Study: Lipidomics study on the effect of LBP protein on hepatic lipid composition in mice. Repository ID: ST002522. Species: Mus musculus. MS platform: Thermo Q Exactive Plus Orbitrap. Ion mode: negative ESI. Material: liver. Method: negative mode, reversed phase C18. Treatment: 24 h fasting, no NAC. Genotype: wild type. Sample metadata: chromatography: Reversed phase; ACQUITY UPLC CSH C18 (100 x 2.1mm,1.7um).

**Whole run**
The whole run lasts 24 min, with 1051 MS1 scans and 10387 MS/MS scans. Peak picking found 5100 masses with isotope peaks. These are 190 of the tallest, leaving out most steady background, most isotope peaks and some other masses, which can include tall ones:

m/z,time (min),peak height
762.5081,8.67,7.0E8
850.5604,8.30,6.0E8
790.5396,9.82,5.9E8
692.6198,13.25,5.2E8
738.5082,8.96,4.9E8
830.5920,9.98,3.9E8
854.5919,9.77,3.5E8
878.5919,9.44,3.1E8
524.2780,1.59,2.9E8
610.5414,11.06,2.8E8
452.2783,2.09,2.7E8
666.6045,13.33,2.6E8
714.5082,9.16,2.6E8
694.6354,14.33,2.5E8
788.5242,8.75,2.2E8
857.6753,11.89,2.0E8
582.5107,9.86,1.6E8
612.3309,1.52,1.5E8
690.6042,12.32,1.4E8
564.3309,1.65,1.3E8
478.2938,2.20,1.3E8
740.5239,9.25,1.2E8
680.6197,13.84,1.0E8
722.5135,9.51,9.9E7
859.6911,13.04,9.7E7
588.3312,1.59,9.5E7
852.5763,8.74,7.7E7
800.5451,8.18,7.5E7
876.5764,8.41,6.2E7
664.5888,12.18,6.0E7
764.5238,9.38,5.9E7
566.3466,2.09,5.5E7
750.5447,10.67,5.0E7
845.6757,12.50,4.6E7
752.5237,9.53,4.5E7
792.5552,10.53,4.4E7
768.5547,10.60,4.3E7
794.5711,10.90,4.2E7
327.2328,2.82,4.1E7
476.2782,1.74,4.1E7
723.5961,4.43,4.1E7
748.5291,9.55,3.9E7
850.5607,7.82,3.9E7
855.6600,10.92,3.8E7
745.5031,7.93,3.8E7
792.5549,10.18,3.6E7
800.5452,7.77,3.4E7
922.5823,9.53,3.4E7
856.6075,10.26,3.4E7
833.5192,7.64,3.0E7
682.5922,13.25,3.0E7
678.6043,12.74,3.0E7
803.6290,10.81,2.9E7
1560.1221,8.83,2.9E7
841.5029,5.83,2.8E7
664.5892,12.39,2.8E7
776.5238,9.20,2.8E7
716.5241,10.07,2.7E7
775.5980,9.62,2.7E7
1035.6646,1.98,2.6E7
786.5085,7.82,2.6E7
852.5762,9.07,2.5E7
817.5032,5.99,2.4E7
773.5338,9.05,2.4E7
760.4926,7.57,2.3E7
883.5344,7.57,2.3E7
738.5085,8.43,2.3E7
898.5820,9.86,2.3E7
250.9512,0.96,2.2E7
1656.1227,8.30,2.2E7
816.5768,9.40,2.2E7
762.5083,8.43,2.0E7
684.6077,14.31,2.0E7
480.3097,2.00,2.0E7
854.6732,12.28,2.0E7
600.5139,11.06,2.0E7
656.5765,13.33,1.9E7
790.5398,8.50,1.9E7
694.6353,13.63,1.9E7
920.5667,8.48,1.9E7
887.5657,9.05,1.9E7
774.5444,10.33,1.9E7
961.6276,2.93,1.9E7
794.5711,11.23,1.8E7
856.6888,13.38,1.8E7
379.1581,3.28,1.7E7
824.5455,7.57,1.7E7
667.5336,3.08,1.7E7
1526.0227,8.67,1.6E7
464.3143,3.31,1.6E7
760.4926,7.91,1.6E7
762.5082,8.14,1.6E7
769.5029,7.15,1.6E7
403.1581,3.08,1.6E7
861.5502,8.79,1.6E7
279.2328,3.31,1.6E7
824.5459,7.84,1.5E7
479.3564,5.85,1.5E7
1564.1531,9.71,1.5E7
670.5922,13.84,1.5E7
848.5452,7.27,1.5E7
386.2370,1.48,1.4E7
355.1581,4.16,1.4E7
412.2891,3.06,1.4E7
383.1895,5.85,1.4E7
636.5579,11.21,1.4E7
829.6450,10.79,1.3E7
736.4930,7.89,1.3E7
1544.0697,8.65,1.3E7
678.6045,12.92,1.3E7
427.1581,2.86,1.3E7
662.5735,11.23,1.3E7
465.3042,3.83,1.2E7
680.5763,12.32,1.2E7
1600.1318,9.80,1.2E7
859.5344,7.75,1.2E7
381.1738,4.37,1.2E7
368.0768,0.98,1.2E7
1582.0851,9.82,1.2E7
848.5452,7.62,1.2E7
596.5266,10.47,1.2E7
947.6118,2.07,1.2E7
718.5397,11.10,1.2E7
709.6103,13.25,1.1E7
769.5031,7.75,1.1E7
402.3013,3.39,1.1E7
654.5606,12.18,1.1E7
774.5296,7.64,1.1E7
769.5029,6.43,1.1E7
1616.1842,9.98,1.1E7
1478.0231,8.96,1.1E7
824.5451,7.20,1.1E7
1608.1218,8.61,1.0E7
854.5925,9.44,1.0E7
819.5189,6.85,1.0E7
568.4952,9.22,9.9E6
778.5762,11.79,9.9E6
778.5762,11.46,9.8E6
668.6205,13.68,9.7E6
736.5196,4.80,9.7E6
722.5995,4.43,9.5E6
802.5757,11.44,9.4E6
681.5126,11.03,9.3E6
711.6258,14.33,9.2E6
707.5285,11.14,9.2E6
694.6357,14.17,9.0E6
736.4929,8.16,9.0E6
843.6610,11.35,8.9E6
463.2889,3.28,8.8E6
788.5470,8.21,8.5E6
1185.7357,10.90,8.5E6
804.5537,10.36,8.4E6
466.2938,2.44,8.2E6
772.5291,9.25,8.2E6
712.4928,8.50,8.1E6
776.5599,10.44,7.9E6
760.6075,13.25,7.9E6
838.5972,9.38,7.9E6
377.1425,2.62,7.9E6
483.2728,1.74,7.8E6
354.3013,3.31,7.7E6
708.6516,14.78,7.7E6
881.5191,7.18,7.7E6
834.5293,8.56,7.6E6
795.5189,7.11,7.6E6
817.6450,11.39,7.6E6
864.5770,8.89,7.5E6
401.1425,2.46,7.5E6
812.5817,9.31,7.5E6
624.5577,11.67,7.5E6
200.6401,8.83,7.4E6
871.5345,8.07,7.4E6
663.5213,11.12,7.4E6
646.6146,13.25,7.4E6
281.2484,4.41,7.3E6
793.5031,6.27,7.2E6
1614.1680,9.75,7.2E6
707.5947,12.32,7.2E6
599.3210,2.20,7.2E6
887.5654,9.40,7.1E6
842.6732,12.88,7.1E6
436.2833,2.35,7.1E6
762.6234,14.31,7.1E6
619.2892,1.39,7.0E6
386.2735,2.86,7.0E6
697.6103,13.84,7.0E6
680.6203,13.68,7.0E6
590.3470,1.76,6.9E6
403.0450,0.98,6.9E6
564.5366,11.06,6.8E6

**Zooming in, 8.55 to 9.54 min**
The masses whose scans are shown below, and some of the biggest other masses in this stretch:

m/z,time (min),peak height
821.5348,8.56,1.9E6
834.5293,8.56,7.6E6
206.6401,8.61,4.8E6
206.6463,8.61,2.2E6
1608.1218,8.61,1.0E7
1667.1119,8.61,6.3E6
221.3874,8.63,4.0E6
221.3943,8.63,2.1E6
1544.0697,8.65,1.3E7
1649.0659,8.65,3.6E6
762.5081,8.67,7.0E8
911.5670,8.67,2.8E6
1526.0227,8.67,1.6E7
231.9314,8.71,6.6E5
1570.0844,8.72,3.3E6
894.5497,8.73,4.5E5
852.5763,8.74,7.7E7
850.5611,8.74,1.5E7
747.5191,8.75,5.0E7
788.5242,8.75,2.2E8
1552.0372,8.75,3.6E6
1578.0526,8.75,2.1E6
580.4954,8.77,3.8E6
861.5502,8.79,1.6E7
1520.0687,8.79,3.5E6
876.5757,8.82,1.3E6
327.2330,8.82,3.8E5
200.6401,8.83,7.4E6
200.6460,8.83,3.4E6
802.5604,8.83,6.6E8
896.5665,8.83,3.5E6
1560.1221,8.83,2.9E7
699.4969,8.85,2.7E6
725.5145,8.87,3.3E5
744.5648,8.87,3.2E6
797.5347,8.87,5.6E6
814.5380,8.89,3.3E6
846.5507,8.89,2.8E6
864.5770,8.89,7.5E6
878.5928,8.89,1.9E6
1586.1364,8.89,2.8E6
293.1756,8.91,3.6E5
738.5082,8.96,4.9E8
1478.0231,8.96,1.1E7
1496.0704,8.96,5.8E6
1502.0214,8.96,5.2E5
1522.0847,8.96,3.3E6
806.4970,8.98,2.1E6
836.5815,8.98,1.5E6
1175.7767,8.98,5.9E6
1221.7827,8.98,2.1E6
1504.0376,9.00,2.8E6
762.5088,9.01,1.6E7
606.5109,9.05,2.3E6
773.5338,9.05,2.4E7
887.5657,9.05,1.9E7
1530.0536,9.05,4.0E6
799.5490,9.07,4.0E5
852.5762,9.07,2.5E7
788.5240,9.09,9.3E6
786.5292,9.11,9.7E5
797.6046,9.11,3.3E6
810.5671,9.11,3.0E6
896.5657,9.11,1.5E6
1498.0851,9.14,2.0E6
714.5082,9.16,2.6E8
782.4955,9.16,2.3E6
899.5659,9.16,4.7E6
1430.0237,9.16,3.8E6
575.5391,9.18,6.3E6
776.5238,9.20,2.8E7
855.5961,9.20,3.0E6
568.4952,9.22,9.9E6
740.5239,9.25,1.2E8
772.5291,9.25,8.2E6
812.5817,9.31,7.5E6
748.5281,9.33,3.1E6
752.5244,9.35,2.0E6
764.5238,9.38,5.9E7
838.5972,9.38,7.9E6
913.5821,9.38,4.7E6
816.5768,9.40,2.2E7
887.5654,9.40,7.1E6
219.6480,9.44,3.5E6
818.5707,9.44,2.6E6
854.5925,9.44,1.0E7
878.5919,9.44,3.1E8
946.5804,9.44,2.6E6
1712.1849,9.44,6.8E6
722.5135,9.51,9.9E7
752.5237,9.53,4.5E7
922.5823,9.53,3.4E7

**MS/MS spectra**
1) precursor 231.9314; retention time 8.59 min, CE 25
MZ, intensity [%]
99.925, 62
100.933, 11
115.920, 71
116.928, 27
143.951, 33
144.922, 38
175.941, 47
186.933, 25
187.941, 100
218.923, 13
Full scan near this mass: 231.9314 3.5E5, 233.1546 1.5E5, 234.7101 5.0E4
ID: Likely inorganic or metal-containing ion.

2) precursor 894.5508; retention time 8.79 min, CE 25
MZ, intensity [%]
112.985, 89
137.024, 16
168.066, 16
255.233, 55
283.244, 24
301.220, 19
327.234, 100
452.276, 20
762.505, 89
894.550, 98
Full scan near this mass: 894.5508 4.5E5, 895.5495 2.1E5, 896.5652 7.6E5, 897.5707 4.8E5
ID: Ion formula C48H81NO12P-; adduct and structure open. This scan alone may not settle the call.
Assigned peaks: 894.550 = precursor; 762.505 = C40H75O11P-•; 452.276 = C25H40O7-•; 255.233 = C16H31O2-; 168.066 = C8H10NO3-; 137.024 = C7H5O3-

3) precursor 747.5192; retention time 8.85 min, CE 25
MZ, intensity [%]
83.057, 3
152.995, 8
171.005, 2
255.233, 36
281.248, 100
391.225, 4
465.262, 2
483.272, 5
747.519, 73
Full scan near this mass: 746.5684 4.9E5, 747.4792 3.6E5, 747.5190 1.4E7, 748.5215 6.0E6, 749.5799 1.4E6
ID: Lipid: PG 16:0_18:1 (C40H77O10P, [M-H]-). Chain lengths come from the fragments; sn-positions and double-bond positions are open.
Assigned peaks: 747.519 = precursor; 483.272 = C22H44O9P-; 281.248 = C18H33O2-; 255.233 = C16H31O2-; 152.995 = C3H6O5P-

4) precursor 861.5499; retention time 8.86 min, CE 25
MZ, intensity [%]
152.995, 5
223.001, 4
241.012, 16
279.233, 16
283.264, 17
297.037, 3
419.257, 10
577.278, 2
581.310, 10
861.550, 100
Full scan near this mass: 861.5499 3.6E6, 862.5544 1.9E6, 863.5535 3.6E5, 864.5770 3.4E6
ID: phosphatidylinositol; PI 18:0_18:2; C45H83O13P; [M-H]-.
Assigned peaks: 861.550 = precursor; 581.310 = C27H50O11P-; 577.278 = C27H46O11P-; 419.257 = C21H40O6P-; 297.037 = C9H14O9P-; 283.264 = C18H35O2-; 279.233 = C18H31O2-; 241.012 = C6H10O8P-; 223.001 = C6H8O7P-; 152.995 = C3H6O5P-

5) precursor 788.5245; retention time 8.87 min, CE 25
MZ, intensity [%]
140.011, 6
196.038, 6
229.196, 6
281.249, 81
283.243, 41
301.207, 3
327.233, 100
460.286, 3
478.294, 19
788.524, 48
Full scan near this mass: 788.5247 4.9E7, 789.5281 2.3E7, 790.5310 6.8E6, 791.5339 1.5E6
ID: phosphatidylethanolamine; PE 18:1_22:6; C45H76NO8P; [M-H]-.
Assigned peaks: 788.524 = precursor; 478.294 = C23H45NO7P-; 327.233 = C22H31O2-; 283.243 = C21H31-; 281.249 = C18H33O2-; 229.196 = C17H25-; 196.038 = C5H11NO5P-; 140.011 = C2H7NO4P-

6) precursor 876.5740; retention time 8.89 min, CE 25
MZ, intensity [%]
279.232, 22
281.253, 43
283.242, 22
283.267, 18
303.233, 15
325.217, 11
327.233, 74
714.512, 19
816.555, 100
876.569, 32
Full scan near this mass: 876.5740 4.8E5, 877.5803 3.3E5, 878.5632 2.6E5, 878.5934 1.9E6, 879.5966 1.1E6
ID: Lipid PC 40:7 (C48H82NO8P, [M+HCOO]-); chains and positions are not fixed.
Assigned peaks: 876.569 = precursor; 816.555 = C47H79NO8P- (C2H4O2 lost); 714.512 = C46H68NO5-; 327.233 = C22H31O2-; 325.217 = C22H29O2-; 303.233 = C20H31O2-; 283.242 = C21H31-; 279.232 = C18H31O2-

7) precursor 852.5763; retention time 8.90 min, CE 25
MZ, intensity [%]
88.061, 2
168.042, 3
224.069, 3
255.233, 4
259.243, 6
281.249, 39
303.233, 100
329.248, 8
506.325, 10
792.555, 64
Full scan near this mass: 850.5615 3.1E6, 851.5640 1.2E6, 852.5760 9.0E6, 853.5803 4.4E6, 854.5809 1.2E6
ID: PC 18:1_20:4, C46H82NO8P, [M+HCOO]-; phosphatidylcholine by its class-specific fragments. Double-bond positions are not determined.
Assigned peaks: 792.555 = C45H79NO8P- (C2H4O2 lost); 506.325 = C25H49NO7P-; 329.248 = C22H33O2-; 303.233 = C20H31O2-; 281.249 = C18H33O2-; 259.243 = C19H31-; 255.233 = C16H31O2-

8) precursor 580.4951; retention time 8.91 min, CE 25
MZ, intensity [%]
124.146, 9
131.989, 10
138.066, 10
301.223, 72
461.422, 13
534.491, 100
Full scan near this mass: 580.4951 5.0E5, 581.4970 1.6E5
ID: Tentative composition C35H66NO5-.

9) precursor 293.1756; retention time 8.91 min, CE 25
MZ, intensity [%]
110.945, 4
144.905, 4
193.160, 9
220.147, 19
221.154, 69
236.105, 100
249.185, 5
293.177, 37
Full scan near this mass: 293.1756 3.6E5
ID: Likely formula C17H26O4 ([M-H]-, ion C17H25O4-).
Ranked candidates for C17H26O4 [M-H]-: 36% CC(C)(C)C1=CC(O)(CCC(=O)O)C=C(C(C)(C)C)C1=O; 4% CCOC(=O)C1=CC(O)(C(C)(C)C)C(=O)C(C(C)(C)C)=C1; 4% (3,5-ditert-butyl-4-hydroxyphenyl) 3-hydroxypropanoate, CC(C)(C)c1cc(OC(=O)CCO)cc(C(C)(C)C)c1O; 56% not listed
Assigned peaks: 293.177 = precursor; 249.185 = C16H25O2- (CO2 lost); 236.105 = C13H16O4-•; 221.154 = C14H21O2- (C3H4O2 lost); 220.147 = C14H20O2-•; 193.160 = C13H21O- (C4H4O3 lost)

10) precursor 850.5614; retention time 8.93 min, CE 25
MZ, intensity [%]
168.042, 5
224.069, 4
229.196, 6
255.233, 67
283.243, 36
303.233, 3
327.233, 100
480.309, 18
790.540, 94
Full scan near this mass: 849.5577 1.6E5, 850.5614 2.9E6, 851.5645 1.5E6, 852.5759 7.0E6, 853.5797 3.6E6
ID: The fragments point to phosphatidylcholine: PC 16:0_22:6, C46H80NO8P, [M+HCOO]-.
Assigned peaks: 790.540 = C45H77NO8P- (C2H4O2 lost); 480.309 = C23H47NO7P-; 327.233 = C22H31O2-; 283.243 = C21H31-; 255.233 = C16H31O2-; 229.196 = C17H25-; 168.042 = C4H11NO4P-

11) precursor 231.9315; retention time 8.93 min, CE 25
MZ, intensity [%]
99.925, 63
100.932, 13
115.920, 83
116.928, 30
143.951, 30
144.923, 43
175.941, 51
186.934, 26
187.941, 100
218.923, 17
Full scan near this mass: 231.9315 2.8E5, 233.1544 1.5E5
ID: Likely inorganic or metal-containing ion.

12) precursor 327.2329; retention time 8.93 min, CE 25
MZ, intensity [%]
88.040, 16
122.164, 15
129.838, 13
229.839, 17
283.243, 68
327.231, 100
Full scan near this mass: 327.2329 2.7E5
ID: Mass differences fit CO2 to 283.243. Candidate ion formulas, none certain: C22H31O2-, score 0.15. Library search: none.

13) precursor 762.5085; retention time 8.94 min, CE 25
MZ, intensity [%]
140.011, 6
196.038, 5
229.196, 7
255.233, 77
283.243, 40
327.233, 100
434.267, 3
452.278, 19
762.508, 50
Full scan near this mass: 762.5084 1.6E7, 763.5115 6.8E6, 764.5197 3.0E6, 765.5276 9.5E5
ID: PE 16:0_22:6, C43H74NO8P, [M-H]-; phosphatidylethanolamine by its class-specific fragments.
Assigned peaks: 762.508 = precursor; 452.278 = C21H43NO7P-; 327.233 = C22H31O2-; 283.243 = C21H31-; 255.233 = C16H31O2-; 229.196 = C17H25-; 196.038 = C5H11NO5P-; 140.011 = C2H7NO4P-

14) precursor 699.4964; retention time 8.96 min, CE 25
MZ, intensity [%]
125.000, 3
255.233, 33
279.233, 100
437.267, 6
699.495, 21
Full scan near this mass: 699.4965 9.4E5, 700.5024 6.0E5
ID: Likely formula C39H73O8P ([M-H]-, ion C39H72O8P-).
Assigned peaks: 699.495 = precursor; 437.267 = C21H42O7P-; 279.233 = C18H31O2-; 255.233 = C16H31O2-

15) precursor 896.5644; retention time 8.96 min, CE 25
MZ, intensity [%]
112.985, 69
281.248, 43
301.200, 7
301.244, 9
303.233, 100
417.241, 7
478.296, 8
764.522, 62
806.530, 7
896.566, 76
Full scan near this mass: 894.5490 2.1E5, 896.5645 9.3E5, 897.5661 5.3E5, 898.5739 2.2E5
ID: Tentative composition C48H83NO12P-. Another ion of the same compound would help confirm this.
Assigned peaks: 896.566 = precursor; 764.522 = C43H75NO8P- (C5H8O4 lost); 478.296 = C30H40NO4-; 417.241 = C21H38O6P-; 303.233 = C20H31O2-; 281.248 = C18H33O2-

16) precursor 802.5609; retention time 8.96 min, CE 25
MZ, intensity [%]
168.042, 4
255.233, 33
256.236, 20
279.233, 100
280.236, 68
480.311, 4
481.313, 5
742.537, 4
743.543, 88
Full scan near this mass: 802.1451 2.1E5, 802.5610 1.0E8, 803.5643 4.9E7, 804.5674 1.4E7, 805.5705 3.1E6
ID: Fragments are those of a phosphatidylcholine. Mass fits PC 16:0_18:2, C42H80NO8P, as [M+HCOO]-.
Assigned peaks: 742.537 = C41H77NO8P- (C2H4O2 lost); 480.311 = C23H47NO7P-; 279.233 = C18H31O2-; 255.233 = C16H31O2-; 168.042 = C4H11NO4P-

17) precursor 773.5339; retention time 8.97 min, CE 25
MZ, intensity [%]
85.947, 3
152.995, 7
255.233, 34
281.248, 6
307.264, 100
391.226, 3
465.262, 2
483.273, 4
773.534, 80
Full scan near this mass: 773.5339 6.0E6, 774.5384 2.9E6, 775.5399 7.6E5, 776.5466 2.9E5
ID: Level 3: PG 16:0_20:2 | C42H79O10P | [M-H]-.
Assigned peaks: 773.534 = precursor; 483.273 = C22H44O9P-; 307.264 = C20H35O2-; 281.248 = C18H33O2-; 255.233 = C16H31O2-; 152.995 = C3H6O5P-

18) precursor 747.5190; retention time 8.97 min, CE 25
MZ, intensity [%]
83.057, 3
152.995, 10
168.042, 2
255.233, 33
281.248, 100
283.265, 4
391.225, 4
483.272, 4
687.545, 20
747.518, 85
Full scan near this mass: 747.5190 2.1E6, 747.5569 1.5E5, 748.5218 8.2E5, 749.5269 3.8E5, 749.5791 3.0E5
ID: Lipid: PG 16:0_18:1 (C40H77O10P, [M-H]-).
Assigned peaks: 747.518 = precursor; 483.272 = C22H44O9P-; 391.225 = C19H36O6P-; 281.248 = C18H33O2-; 255.233 = C16H31O2-; 152.995 = C3H6O5P-

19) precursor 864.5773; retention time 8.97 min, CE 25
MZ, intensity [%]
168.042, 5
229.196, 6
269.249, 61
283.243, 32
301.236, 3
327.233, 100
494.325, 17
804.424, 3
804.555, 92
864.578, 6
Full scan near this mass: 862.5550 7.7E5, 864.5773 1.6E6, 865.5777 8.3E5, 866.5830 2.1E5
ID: PC 17:0_22:6, C47H82NO8P, [M+HCOO]-; phosphatidylcholine by its class-specific fragments. Double-bond positions are not determined.
Assigned peaks: 864.578 = precursor; 804.555 = C46H79NO8P- (C2H4O2 lost); 494.325 = C24H49NO7P-; 327.233 = C22H31O2-; 283.243 = C21H31-; 269.249 = C17H33O2-; 229.196 = C17H25-; 168.042 = C4H11NO4P-

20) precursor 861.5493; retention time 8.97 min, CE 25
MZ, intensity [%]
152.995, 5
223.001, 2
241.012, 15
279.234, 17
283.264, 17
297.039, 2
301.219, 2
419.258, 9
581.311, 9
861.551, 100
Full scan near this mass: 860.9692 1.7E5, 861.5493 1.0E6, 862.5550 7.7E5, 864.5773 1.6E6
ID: The fragments point to phosphatidylinositol: PI 18:0_18:2, C45H83O13P, [M-H]-.
Assigned peaks: 861.551 = precursor; 297.039 = C9H14O9P-; 283.264 = C18H35O2-; 279.234 = C18H31O2-; 241.012 = C6H10O8P-; 223.001 = C6H8O7P-; 152.995 = C3H6O5P-

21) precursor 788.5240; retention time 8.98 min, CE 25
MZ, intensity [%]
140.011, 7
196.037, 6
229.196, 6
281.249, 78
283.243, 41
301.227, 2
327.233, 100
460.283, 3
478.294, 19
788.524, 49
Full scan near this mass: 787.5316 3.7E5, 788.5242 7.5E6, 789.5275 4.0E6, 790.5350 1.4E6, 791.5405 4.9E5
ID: PE 18:1_22:6, C45H76NO8P, [M-H]-; phosphatidylethanolamine by its class-specific fragments.
Assigned peaks: 788.524 = precursor; 478.294 = C23H45NO7P-; 327.233 = C22H31O2-; 283.243 = C21H31-; 281.249 = C18H33O2-; 229.196 = C17H25-; 196.037 = C5H11NO5P-; 140.011 = C2H7NO4P-

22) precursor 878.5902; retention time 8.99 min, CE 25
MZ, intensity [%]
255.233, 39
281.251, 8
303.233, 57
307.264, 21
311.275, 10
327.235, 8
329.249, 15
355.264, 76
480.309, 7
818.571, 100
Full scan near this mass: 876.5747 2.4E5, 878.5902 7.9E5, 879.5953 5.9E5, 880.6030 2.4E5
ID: Lipid: PC 40:6 (C48H84NO8P, [M+HCOO]-).
Assigned peaks: 818.571 = C47H81NO8P- (C2H4O2 lost); 480.309 = C23H47NO7P-; 355.264 = C24H35O2-; 329.249 = C22H33O2-; 311.275 = C23H35-; 307.264 = C20H35O2-; 303.233 = C20H31O2-; 255.233 = C16H31O2-

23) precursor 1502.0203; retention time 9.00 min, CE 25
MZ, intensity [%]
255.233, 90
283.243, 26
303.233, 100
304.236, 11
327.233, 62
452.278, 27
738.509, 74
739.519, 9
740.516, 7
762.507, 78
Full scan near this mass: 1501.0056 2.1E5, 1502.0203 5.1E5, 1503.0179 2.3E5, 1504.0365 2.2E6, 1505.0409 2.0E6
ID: Tentative composition C84H147N2O16P2-. Another ion of the same compound would help confirm this.
Assigned peaks: 452.278 = C21H43NO7P-; 303.233 = C20H31O2-; 255.233 = C16H31O2-

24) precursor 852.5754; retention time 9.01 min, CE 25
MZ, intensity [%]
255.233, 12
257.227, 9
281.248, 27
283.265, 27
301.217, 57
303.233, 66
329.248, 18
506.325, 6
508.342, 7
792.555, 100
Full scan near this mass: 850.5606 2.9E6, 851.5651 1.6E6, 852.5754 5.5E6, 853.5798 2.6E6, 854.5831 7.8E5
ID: [M+HCOO]- of PC 38:5, C46H82NO8P (rule-based lipid annotation).
Assigned peaks: 792.555 = C45H79NO8P- (C2H4O2 lost); 508.342 = C25H51NO7P-; 506.325 = C25H49NO7P-; 329.248 = C22H33O2-; 303.233 = C20H31O2-; 301.217 = C20H29O2-; 283.265 = C18H35O2-; 281.248 = C18H33O2-; 257.227 = C19H29-; 255.233 = C16H31O2-

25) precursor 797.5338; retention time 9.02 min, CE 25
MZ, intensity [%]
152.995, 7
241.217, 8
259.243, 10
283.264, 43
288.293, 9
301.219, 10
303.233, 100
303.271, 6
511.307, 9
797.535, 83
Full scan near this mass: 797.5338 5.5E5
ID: Fragments are those of a phosphatidylglycerol (or its isomer BMP). Mass fits PG 18:0_20:4, C44H79O10P, as [M-H]-. Chain lengths come from the fragments; sn-positions and double-bond positions are open.
Assigned peaks: 797.535 = precursor; 303.233 = C20H31O2-; 283.264 = C18H35O2-; 259.243 = C19H31-; 241.217 = C15H29O2-; 152.995 = C3H6O5P-

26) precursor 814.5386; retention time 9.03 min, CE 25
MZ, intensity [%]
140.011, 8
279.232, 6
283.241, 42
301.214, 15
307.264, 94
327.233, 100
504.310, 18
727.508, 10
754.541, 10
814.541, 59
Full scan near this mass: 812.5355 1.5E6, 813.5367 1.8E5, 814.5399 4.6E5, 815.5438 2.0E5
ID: PE 20:2_22:6, C47H78NO8P, [M-H]-; phosphatidylethanolamine by its class-specific fragments.
Assigned peaks: 814.541 = precursor; 727.508 = C44H72O6P- (C3H5NO2 lost); 327.233 = C22H31O2-; 307.264 = C20H35O2-; 279.232 = C18H31O2-; 140.011 = C2H7NO4P-

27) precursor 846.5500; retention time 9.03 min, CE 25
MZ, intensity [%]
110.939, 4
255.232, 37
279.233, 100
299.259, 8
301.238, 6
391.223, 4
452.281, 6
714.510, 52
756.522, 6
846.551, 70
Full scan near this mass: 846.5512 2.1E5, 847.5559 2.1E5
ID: Tentative composition C44H81NO12P-.
Assigned peaks: 846.551 = precursor; 452.281 = C28H38NO4-; 301.238 = C17H33O4-; 299.259 = C18H35O3-; 279.233 = C18H31O2-; 255.232 = C16H31O2-

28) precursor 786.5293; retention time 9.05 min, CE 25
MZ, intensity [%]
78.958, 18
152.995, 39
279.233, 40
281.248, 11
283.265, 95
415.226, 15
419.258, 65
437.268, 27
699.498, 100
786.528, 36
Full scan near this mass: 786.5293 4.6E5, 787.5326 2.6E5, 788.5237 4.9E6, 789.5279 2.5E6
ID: Lipid: PS 18:0_18:2 (C42H78NO10P, [M-H]-).
Assigned peaks: 786.528 = precursor; 699.498 = C39H72O8P- (C3H5NO2 lost); 437.268 = C21H42O7P-; 415.226 = C21H36O6P-; 283.265 = C18H35O2-; 281.248 = C18H33O2-; 279.233 = C18H31O2-; 152.995 = C3H6O5P-

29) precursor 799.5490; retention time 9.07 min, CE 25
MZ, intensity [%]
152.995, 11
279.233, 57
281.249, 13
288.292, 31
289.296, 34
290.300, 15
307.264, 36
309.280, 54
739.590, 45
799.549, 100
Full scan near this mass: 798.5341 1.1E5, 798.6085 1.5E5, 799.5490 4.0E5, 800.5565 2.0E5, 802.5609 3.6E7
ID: Fragments are those of a phosphatidylglycerol (or its isomer BMP). Mass fits PG 18:2_20:1, C44H81O10P, as [M-H]-.
Assigned peaks: 799.549 = precursor; 309.280 = C20H37O2-; 307.264 = C20H35O2-; 281.249 = C18H33O2-; 279.233 = C18H31O2-

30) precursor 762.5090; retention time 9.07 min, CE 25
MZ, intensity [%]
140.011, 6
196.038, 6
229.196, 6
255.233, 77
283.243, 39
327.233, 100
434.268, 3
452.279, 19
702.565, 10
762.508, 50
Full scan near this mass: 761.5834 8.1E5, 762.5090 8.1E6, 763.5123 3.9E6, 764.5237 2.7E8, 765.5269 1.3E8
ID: PE 16:0_22:6, C43H74NO8P, [M-H]-; phosphatidylethanolamine by its class-specific fragments.
Assigned peaks: 762.508 = precursor; 452.279 = C21H43NO7P-; 327.233 = C22H31O2-; 283.243 = C21H31-; 255.233 = C16H31O2-; 229.196 = C17H25-; 196.038 = C5H11NO5P-; 140.011 = C2H7NO4P-

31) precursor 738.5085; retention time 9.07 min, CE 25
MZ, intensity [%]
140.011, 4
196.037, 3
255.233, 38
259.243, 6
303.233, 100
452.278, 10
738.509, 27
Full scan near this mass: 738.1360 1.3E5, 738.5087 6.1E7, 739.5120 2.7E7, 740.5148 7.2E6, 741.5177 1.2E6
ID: [M-H]- of PE 16:0_20:4, C41H74NO8P (rule-based lipid annotation).
Assigned peaks: 738.509 = precursor; 452.278 = C21H43NO7P-; 303.233 = C20H31O2-; 259.243 = C19H31-; 255.233 = C16H31O2-

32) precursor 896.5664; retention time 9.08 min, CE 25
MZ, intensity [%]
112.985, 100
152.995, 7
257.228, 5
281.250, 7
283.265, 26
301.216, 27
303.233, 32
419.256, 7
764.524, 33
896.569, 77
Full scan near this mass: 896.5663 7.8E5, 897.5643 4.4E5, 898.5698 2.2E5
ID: Tentative composition C48H83NO12P-. Another ion of the same compound would help confirm this.

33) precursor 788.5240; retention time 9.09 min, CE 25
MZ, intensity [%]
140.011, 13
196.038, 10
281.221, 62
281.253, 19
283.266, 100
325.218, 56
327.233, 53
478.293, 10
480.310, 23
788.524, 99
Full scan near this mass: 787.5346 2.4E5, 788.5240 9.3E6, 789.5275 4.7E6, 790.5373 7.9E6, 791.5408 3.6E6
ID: Ion formula C45H75NO8P-; adduct and structure open.

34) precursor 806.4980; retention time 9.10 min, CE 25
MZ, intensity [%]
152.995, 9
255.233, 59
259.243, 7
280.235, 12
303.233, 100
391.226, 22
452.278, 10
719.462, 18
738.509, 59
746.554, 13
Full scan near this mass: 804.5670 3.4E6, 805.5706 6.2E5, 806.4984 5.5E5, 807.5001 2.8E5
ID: Elutes with scan 31, and together they fit one molecule, C41H74NO8P, as [M-H]- there and [M-H+HCOONa]- here. Probably PE 36:4, C41H74NO8P, as [M-H+HCOONa]-. Another ion of the same compound would help confirm this.
Assigned peaks: 738.509 = C41H73NO8P- (CHNaO2 lost); 719.462 = C39H69NaO8P- (C3H5NO2 lost); 303.233 = C20H31O2-; 259.243 = C19H31-; 255.233 = C16H31O2-

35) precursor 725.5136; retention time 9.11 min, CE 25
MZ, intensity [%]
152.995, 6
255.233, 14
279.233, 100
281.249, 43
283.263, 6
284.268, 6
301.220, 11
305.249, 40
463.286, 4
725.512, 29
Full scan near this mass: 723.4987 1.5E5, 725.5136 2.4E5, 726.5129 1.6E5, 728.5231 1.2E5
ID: Likely formula C41H75O8P ([M-H]-, ion C41H74O8P-). Class: Glycerophospholipids.
Ranked candidates for C41H75O8P [M-H]-: 9% CCCCCC=CCC=CCCCCCCCC(=O)OCC(COP(=O)(O)OCC)OC(=O)CCCCCCCC=CCCCCCCCC (in silico); 91% not listed
Assigned peaks: 725.512 = precursor; 305.249 = C20H33O2-; 281.249 = C18H33O2-; 279.233 = C18H31O2-; 255.233 = C16H31O2-; 152.995 = C3H6O5P-

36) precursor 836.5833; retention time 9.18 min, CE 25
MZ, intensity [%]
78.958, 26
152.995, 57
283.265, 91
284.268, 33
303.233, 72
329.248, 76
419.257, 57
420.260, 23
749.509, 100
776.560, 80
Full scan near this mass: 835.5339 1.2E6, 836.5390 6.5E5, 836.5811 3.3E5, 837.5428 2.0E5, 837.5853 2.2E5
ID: Tentative composition C47H83NO9P-. The spectrum may be mixed.
Assigned peaks: 776.560 = C45H79NO7P- (C2H4O2 lost); 419.257 = C21H40O6P-; 329.248 = C22H33O2-; 303.233 = C20H31O2-; 283.265 = C18H35O2-; 152.995 = C3H6O5P-

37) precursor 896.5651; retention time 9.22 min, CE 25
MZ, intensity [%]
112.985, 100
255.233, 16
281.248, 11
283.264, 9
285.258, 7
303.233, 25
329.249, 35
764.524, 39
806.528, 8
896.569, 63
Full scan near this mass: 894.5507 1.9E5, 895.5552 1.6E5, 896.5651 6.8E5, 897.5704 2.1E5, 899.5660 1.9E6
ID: Tentative composition C48H83NO12P-. Another ion of the same compound would help confirm this.
Assigned peaks: 896.569 = precursor; 764.524 = C43H75NO8P- (C5H8O4 lost); 329.249 = C22H33O2-; 303.233 = C20H31O2-; 285.258 = C21H33-; 283.264 = C18H35O2-; 281.248 = C18H33O2-; 255.233 = C16H31O2-

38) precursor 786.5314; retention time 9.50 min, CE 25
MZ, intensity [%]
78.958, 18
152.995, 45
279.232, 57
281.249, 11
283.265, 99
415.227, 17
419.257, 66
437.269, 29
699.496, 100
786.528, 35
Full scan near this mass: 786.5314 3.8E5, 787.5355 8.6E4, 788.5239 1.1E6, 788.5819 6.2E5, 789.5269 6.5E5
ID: The fragments point to phosphatidylserine: PS 18:0_18:2, C42H78NO10P, [M-H]-.
Assigned peaks: 786.528 = precursor; 699.496 = C39H72O8P- (C3H5NO2 lost); 437.269 = C24H40NO4P-•; 419.257 = C21H40O6P-; 415.227 = C28H31O3-; 283.265 = C18H35O2-; 281.249 = C18H33O2-; 279.232 = C18H31O2-; 152.995 = C3H6O5P-; 78.958 = O3P-

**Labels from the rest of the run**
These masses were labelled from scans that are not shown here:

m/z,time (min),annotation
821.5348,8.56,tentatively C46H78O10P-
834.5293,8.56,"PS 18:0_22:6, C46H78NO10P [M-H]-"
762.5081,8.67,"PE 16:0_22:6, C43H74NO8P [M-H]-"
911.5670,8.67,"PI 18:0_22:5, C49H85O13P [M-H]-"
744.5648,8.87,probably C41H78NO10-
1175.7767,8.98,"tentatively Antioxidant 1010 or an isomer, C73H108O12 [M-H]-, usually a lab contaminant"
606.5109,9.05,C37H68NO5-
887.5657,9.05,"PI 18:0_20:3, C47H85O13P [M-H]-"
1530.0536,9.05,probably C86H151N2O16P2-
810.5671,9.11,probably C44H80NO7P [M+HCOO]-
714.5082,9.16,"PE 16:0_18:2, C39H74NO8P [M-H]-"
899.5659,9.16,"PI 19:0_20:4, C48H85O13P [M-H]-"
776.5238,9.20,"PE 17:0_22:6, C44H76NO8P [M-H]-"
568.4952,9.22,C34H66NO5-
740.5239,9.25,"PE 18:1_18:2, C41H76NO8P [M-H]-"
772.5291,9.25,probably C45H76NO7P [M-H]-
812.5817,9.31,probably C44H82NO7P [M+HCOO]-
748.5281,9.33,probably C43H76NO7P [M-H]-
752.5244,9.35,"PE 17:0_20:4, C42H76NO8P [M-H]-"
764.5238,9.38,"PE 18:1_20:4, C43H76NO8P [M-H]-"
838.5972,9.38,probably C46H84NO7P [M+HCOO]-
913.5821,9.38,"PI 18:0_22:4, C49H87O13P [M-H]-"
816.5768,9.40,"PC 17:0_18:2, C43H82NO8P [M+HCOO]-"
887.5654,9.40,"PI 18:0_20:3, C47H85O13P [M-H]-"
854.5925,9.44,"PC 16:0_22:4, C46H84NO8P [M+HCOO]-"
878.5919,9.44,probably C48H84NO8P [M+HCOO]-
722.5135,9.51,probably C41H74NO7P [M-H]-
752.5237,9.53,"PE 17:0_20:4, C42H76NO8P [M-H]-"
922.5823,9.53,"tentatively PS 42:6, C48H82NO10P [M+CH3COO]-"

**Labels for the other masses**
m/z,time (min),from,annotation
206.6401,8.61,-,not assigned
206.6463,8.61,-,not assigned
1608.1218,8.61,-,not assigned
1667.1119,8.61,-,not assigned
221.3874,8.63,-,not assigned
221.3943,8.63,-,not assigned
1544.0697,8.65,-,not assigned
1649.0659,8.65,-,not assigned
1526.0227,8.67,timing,probably [2M-H]- of the molecule that gives 762.5081 (PE 16:0_22:6)
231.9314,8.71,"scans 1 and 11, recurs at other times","probably an inorganic or metal-containing ion (perhaps background, or a peak's tail)"
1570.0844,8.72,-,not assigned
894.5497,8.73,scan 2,probably C48H81NO12P-
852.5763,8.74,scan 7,"PC 18:1_20:4, C46H82NO8P [M+HCOO]-"
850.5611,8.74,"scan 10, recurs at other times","PC 16:0_22:6, C46H80NO8P [M+HCOO]- (perhaps background, or a peak's tail)"
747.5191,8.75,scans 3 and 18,"PG 16:0_18:1 or its isomer BMP, C40H77O10P [M-H]-"
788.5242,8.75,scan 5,"PE 18:1_22:6, C45H76NO8P [M-H]-"
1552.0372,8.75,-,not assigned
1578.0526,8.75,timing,probably [2M-H]- of the molecule that gives 788.5242 (PE 18:1_22:6)
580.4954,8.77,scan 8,tentatively C35H66NO5-
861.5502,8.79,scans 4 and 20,"PI 18:0_18:2, C45H83O13P [M-H]-"
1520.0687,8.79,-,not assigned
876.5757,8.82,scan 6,"PC 40:7, C48H82NO8P [M+HCOO]-"
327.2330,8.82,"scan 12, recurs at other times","not assigned (perhaps background, or a peak's tail)"
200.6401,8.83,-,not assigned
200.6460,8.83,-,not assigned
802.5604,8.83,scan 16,"PC 16:0_18:2, C42H80NO8P [M+HCOO]-"
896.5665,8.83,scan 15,tentatively C48H83NO12P-
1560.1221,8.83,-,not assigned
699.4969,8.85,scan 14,probably C39H73O8P [M-H]-
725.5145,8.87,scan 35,probably C41H75O8P [M-H]-
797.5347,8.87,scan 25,"PG 18:0_20:4 or its isomer BMP, C44H79O10P [M-H]-"
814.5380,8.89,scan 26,"PE 20:2_22:6, C47H78NO8P [M-H]-"
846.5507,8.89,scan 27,tentatively C44H81NO12P-
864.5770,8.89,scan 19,"PC 17:0_22:6, C47H82NO8P [M+HCOO]-"
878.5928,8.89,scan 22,"PC 40:6, C48H84NO8P [M+HCOO]-"
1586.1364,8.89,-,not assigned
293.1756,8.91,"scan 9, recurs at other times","probably C17H26O4 [M-H]- (perhaps background, or a peak's tail)"
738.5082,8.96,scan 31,"PE 16:0_20:4, C41H74NO8P [M-H]-"
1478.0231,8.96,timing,probably [2M-H]- of the molecule that gives 738.5082 (PE 16:0_20:4)
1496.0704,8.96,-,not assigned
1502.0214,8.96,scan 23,tentatively C84H147N2O16P2-
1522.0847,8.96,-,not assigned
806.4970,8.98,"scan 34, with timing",probably [M-H+HCOONa]- of the molecule that gives 738.5082 (PE 16:0_20:4)
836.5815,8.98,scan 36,tentatively C47H83NO9P- (the spectrum may be mixed)
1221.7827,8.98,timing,"probably [M+HCOO]- of the molecule that gives 1175.7767 (tentatively Antioxidant 1010 or an isomer), usually a lab contaminant"
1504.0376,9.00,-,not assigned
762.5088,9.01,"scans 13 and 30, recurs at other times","PE 16:0_22:6, C43H74NO8P [M-H]- (perhaps background, or a peak's tail)"
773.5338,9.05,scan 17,"PG 16:0_20:2 or its isomer BMP, C42H79O10P [M-H]-"
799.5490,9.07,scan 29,"PG 18:2_20:1 or its isomer BMP, C44H81O10P [M-H]-"
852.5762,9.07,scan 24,"PC 38:5, C46H82NO8P [M+HCOO]-"
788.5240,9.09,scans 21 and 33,"PE 18:1_22:6, C45H76NO8P [M-H]-"
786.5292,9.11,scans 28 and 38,"PS 18:0_18:2, C42H78NO10P [M-H]-"
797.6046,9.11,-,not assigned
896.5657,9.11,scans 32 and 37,tentatively C48H83NO12P-
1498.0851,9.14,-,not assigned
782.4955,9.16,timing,probably [M-H+HCOONa]- of the molecule that gives 714.5082 (PE 16:0_18:2)
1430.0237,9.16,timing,probably [2M-H]- of the molecule that gives 714.5082 (PE 16:0_18:2)
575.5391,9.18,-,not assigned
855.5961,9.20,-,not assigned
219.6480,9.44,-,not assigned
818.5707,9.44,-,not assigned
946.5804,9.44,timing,probably [M+HCOO+HCOONa]- of the molecule that gives 878.5919 (C48H84NO8P)
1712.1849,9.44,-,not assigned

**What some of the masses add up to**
- At 8.67 min, 2 masses probably come from one molecule, PE 16:0_22:6 (C43H74NO8P): 762.5081 [M-H]- and 1526.0227 [2M-H]-.
- At 8.75 min, 2 masses probably come from one molecule, PE 18:1_22:6 (C45H76NO8P): 788.5242 [M-H]- and 1578.0526 [2M-H]-.
- At 8.96 min, 3 masses probably come from one molecule, PE 16:0_20:4 (C41H74NO8P): 738.5082 [M-H]-, 806.4970 [M-H+HCOONa]- and 1478.0231 [2M-H]-.
- At 8.98 min, 2 masses probably come from one molecule, tentatively Antioxidant 1010 or an isomer (C73H108O12), usually a lab contaminant: 1175.7767 [M-H]- and 1221.7827 [M+HCOO]-.
- At 9.16 min, 3 masses probably come from one molecule, PE 16:0_18:2 (C39H74NO8P): 714.5082 [M-H]-, 782.4955 [M-H+HCOONa]- and 1430.0237 [2M-H]-.
- At 9.44 min, 2 masses probably come from one molecule, C48H84NO8P: 878.5919 [M+HCOO]- and 946.5804 [M+HCOO+HCOONa]-.